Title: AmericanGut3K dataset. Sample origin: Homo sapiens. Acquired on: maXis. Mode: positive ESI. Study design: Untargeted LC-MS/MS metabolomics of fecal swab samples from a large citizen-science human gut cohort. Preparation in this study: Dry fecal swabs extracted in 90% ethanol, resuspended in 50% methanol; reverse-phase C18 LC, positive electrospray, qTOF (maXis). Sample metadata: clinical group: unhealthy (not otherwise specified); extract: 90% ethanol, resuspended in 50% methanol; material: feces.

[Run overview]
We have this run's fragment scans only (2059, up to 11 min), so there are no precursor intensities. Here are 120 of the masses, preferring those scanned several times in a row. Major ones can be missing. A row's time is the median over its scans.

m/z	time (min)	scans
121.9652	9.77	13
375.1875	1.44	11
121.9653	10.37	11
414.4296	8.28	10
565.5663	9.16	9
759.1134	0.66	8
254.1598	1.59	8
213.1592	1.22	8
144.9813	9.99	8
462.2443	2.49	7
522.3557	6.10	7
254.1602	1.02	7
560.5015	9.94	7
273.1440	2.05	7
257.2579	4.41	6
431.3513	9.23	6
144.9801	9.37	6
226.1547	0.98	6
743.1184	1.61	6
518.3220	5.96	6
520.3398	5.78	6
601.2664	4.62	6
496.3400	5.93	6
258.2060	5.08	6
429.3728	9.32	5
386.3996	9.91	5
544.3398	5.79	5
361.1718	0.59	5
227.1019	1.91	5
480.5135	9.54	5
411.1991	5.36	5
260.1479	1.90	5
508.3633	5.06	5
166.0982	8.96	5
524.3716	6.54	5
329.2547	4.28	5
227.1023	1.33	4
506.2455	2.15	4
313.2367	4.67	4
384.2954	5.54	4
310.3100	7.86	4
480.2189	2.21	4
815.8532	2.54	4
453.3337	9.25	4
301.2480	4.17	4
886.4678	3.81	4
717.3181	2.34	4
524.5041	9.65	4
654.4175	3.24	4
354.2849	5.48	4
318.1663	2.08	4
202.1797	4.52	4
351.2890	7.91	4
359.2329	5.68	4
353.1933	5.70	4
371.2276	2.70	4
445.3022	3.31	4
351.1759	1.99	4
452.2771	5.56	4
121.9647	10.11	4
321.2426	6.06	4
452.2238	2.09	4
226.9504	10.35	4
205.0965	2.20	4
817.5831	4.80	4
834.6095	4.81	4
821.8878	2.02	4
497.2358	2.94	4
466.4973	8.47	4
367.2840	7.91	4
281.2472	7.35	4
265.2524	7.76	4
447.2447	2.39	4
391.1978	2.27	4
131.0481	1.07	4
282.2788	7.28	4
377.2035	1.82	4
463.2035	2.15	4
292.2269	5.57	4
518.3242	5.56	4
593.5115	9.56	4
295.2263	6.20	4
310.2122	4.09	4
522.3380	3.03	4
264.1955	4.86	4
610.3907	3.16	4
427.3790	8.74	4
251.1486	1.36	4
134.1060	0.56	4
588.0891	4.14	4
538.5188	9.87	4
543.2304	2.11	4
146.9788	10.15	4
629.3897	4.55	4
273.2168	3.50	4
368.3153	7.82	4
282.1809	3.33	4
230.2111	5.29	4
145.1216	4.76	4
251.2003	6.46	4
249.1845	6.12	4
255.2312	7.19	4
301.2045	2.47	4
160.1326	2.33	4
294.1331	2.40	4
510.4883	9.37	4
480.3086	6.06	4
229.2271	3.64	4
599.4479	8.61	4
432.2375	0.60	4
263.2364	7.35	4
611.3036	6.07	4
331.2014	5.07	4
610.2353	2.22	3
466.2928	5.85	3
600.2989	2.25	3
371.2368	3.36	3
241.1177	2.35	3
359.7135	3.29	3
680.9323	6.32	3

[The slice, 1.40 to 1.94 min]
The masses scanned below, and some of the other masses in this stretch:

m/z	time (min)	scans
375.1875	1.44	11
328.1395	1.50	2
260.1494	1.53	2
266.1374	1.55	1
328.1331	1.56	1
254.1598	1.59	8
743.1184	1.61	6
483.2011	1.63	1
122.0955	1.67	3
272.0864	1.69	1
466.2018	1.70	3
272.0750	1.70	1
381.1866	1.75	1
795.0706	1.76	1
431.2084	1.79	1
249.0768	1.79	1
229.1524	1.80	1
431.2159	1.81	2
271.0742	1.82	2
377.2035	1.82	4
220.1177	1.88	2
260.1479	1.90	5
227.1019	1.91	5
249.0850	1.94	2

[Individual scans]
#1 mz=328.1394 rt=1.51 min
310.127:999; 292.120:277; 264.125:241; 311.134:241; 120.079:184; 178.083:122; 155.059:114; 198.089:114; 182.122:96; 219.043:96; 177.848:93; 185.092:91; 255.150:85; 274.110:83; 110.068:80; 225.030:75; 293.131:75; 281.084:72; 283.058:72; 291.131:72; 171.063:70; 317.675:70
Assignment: Tentative composition C15H22NO7+. (p = 0.80).
Peaks: 120.079 C8H10N+; 310.127 C15H20NO6+ (loss of H2O); 311.134 C15H21NO6+•

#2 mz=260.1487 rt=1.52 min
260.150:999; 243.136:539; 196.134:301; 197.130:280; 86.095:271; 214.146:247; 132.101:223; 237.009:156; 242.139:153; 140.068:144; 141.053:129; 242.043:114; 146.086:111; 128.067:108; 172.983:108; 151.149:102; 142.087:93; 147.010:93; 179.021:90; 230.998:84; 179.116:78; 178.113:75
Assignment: Fragments with one fitting formula: 132.101 C6H14NO2+. No formula scored well. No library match.

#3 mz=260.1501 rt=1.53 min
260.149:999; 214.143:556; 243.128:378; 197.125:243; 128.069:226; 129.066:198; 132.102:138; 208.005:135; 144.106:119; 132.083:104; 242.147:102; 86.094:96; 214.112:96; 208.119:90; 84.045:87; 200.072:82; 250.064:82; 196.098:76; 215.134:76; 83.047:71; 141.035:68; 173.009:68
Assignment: Ion formula C12H22NO5+; adduct and structure open. A better scan would help confirm this.

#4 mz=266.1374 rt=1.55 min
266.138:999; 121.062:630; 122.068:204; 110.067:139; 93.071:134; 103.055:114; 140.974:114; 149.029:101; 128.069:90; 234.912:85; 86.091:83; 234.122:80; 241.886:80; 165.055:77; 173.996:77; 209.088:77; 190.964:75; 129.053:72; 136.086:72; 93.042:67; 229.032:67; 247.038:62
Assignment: Tentative composition C14H20NO4+. A better scan would help confirm this.

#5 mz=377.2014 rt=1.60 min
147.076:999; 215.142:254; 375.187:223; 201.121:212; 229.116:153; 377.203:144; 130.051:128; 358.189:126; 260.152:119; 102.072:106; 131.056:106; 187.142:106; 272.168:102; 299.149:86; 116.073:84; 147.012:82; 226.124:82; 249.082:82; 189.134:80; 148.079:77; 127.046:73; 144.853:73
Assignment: Fragments with one fitting formula: 147.076 C5H11N2O3+. No formula scored well. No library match.

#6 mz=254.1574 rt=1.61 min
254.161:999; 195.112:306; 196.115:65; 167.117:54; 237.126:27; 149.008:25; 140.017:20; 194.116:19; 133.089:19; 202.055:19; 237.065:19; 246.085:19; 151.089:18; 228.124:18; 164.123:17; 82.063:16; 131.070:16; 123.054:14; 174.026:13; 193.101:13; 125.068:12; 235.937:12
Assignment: No formula scored well. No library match.

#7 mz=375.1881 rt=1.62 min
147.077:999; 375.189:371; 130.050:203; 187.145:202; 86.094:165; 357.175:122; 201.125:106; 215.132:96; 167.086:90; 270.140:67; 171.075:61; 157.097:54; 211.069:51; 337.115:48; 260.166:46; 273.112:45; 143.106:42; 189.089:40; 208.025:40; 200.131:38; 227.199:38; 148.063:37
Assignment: Losses from the precursor: H2O to 357.175. Fragments with one fitting formula: 171.075 C7H11N2O3+. No formula scored well. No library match.

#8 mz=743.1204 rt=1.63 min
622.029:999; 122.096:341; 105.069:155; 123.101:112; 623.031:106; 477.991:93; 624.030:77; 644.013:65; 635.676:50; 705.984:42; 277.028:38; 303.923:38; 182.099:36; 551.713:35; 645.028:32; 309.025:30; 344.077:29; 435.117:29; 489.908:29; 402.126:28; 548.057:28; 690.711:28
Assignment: Fragments with one fitting formula: 122.096 C8H12N+, 105.069 C8H9+. No formula scored well. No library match.

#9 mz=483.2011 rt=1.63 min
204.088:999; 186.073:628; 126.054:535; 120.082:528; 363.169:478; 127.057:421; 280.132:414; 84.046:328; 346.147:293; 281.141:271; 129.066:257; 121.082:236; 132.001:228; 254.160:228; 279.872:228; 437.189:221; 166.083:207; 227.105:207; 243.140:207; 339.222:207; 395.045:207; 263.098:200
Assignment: Fragments with one fitting formula: 126.054 C6H8NO2+. No formula scored well. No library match.

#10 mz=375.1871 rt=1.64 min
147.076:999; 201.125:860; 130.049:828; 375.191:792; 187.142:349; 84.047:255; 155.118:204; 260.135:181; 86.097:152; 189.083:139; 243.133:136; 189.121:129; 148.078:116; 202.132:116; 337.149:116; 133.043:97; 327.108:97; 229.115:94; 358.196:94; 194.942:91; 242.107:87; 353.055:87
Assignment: Fragments with one fitting formula: 147.076 C5H11N2O3+, 130.049 C5H8NO3+. No formula scored well. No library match.

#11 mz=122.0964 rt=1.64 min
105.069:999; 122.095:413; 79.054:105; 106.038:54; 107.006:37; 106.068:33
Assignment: Ion formula C8H12N+; adduct and structure open. (p = 1.00). Likely class: Benzene and substituted derivatives.
Peaks: 79.054 C6H7+ (loss of C2H5N); 105.069 C8H9+ (loss of NH3); 122.095 C8H12N+ precursor

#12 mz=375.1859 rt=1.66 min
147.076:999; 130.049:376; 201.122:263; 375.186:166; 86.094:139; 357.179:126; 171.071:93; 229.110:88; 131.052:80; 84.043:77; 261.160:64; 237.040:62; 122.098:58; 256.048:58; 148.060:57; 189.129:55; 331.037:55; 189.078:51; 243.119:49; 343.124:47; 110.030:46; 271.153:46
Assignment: Tentative composition C15H27N4O7+. (p = 0.56).
Possible structures for C15H26N4O7 [M+H]+ (probability): Leu-Asp-Gln, CC(C)CC(N)C(=O)NC(CC(=O)O)C(=O)NC(CCC(N)=O)C(=O)O 0.21; Asp-Ile-Gln, CCC(C)C(NC(=O)C(N)CC(=O)O)C(=O)NC(CCC(N)=O)C(=O)O 0.06; Asp-Leu-Gln, CC(C)CC(NC(=O)C(N)CC(=O)O)C(=O)NC(CCC(N)=O)C(=O)O 0.06; Ile-Asp-Gln, CCC(C)C(N)C(=O)NC(CC(=O)O)C(=O)NC(CCC(N)=O)C(=O)O 0.04; other 0.63
Peaks: 130.049 C5H8NO3+; 147.076 C5H11N2O3+; 148.060 C5H10NO4+; 201.122 C9H17N2O3+; 375.186 C15H27N4O7+ precursor

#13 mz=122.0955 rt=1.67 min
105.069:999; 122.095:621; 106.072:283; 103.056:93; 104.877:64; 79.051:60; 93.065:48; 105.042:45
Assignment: Losses from the precursor: NH3 to 105.069. Fragments with one fitting formula: 105.069 C8H9+. No formula scored well. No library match.

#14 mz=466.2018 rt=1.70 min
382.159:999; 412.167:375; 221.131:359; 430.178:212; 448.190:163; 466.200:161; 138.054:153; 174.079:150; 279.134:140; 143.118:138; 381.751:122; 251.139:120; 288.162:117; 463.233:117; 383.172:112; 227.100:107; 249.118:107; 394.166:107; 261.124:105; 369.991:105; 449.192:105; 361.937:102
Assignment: Losses from the precursor: H2O to 448.190, 2 H2O to 430.178, 3 H2O to 412.167. Fragments with one fitting formula: 138.054 C7H8NO2+. No formula scored well. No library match.

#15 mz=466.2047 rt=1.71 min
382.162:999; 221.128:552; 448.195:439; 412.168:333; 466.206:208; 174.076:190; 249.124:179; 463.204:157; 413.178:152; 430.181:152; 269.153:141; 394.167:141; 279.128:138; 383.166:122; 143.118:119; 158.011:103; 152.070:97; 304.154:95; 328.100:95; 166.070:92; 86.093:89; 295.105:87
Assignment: Losses from the precursor: 2 H2O to 430.181. Fragments with one fitting formula: 152.070 C8H10NO2+. No formula scored well. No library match.

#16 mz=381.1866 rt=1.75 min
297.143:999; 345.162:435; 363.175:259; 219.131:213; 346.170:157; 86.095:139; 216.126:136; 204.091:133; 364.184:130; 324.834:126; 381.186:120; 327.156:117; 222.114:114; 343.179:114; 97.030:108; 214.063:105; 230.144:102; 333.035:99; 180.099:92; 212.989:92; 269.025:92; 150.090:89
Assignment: Losses from the precursor: H2O to 363.175. Fragments with one fitting formula: 86.095 C5H12N+. No formula scored well. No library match.

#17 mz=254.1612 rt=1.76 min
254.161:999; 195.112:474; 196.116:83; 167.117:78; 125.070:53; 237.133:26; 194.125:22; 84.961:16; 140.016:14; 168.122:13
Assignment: [M+H]+ of C11H19N5O2; a weak lead is Verpacamide A, NC(N)=NCCCC1NC(=O)C2CCCN2C1=O or something close to it. (p = 0.65). Likely class: Carboxylic acids and derivatives. A better scan would help confirm this.
Peaks: 125.070 C6H9N2O+; 167.117 C9H15N2O+ (loss of C2H5N3O); 195.112 C10H15N2O2+ (loss of CH5N3); 237.133 C11H17N4O2+ (loss of NH3); 254.161 C11H20N5O2+ precursor

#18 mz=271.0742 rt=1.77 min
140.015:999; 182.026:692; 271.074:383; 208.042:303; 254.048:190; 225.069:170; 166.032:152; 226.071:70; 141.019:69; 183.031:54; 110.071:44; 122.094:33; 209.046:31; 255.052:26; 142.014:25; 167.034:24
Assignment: Likely 3-(Cystein-S-yl)paracetamol, CC(=O)Nc1ccc(O)c(SCC(N)C(=O)O)c1 (C11H14N2O4S, [M+H]+). (p = 0.76). Likely class: Carboxylic acids and derivatives.
Possible structures for C11H14N2O4S [M+H]+ (probability): 3-(Cystein-S-yl)paracetamol, CC(=O)Nc1ccc(O)c(SCC(N)C(=O)O)c1 0.76; other 0.24
Peaks: 140.015 C6H6NOS+; 166.032 C8H8NOS+; 182.026 C8H8NO2S+ from *Sc1cc(NC(C)=O)ccc1O; 208.042 C10H10NO2S+ (loss of CH5NO2); 225.069 C10H13N2O2S+ (loss of CH2O2); 254.048 C11H12NO4S+ (loss of NH3); 271.074 C11H15N2O4S+ precursor

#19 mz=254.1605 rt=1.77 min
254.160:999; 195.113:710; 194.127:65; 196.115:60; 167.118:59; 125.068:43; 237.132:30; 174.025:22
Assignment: Ion formula C11H20N5O2+; adduct and structure open. A better scan would help confirm this.

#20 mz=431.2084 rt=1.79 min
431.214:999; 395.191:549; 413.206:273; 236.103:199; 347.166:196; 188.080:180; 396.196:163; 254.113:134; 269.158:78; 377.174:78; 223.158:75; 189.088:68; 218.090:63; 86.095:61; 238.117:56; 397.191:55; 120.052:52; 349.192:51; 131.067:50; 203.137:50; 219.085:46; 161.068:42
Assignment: Losses from the precursor: 3 H2O to 377.174. Fragments with one fitting formula: 86.095 C5H12N+. No formula scored well. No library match.

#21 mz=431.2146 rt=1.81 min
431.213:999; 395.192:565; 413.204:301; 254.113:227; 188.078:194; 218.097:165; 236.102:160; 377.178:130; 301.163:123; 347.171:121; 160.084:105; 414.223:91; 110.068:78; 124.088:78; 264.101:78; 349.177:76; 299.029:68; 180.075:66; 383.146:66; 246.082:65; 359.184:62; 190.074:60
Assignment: Losses from the precursor: 2 H2O to 395.192. Tentative formulas, best first: C21H32N2NaO6+, score 0.17. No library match.

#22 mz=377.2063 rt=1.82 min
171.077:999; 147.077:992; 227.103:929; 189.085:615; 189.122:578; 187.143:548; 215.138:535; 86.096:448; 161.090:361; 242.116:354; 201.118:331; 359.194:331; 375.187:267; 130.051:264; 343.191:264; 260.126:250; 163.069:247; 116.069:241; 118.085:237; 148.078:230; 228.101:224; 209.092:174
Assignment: Losses from the precursor: H2O to 359.194. Fragments with one fitting formula: 86.096 C5H12N+. Often a marker: 86.096 (leucine or isoleucine immonium); isomers are possible. No formula scored well. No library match.

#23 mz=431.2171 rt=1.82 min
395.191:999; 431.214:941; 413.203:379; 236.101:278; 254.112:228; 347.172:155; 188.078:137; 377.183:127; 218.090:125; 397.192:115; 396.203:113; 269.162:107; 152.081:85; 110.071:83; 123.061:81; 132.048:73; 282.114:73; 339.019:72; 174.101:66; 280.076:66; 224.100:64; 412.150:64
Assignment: Losses from the precursor: 3 H2O to 377.183, C6H10O5 to 269.162. Fragments with one fitting formula: 174.101 C10H12N3+, 110.071 C5H8N3+. No formula scored well. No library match.

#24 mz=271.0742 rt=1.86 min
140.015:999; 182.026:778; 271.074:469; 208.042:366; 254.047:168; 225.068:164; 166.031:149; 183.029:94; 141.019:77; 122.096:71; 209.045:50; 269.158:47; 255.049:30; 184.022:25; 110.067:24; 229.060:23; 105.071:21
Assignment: Likely 3-(Cystein-S-yl)paracetamol, CC(=O)Nc1ccc(O)c(SCC(N)C(=O)O)c1 (C11H14N2O4S, [M+H]+). (p = 0.76). Likely class: Carboxylic acids and derivatives.
Possible structures for C11H14N2O4S [M+H]+ (probability): 3-(Cystein-S-yl)paracetamol, CC(=O)Nc1ccc(O)c(SCC(N)C(=O)O)c1 0.76; other 0.24
Peaks: 122.096 C8H12N+; 140.015 C6H6NOS+; 166.031 C8H8NOS+; 182.026 C8H8NO2S+ from *Sc1cc(NC(C)=O)ccc1O; 208.042 C10H10NO2S+ (loss of CH5NO2); 225.068 C10H13N2O2S+ (loss of CH2O2); 254.047 C11H12NO4S+ (loss of NH3); 271.074 C11H15N2O4S+ precursor

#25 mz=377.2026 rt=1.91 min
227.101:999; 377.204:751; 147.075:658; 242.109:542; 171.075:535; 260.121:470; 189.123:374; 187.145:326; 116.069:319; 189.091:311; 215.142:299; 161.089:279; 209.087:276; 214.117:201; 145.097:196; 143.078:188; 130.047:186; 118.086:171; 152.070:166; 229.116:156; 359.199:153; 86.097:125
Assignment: Fragments with one fitting formula: 171.075 C7H11N2O3+, 152.070 C8H10NO2+, 147.075 C5H11N2O3+, 118.086 C5H12NO2+. No formula scored well. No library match.

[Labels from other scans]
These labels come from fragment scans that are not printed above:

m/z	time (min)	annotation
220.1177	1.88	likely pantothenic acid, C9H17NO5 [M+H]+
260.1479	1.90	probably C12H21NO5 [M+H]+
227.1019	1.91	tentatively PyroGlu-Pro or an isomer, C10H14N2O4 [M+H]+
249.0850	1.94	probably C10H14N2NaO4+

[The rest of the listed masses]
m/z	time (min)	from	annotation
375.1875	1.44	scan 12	tentatively C15H27N4O7+
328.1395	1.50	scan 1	tentatively C15H22NO7+
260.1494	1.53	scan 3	probably C12H22NO5+
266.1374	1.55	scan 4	tentatively C14H20NO4+
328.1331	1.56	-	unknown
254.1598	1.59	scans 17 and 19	tentatively Verpacamide A or an isomer, C11H19N5O2 [M+H]+
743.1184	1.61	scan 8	unknown
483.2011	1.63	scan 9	unknown
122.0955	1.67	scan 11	C8H12N+
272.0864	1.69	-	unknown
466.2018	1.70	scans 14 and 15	unknown
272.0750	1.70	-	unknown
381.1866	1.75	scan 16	unknown
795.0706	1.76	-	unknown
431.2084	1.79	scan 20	unknown
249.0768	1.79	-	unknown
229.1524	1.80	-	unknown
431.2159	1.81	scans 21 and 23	unknown
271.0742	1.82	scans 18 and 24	likely 3-(Cystein-S-yl)paracetamol, C11H14N2O4S [M+H]+
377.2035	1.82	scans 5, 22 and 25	unknown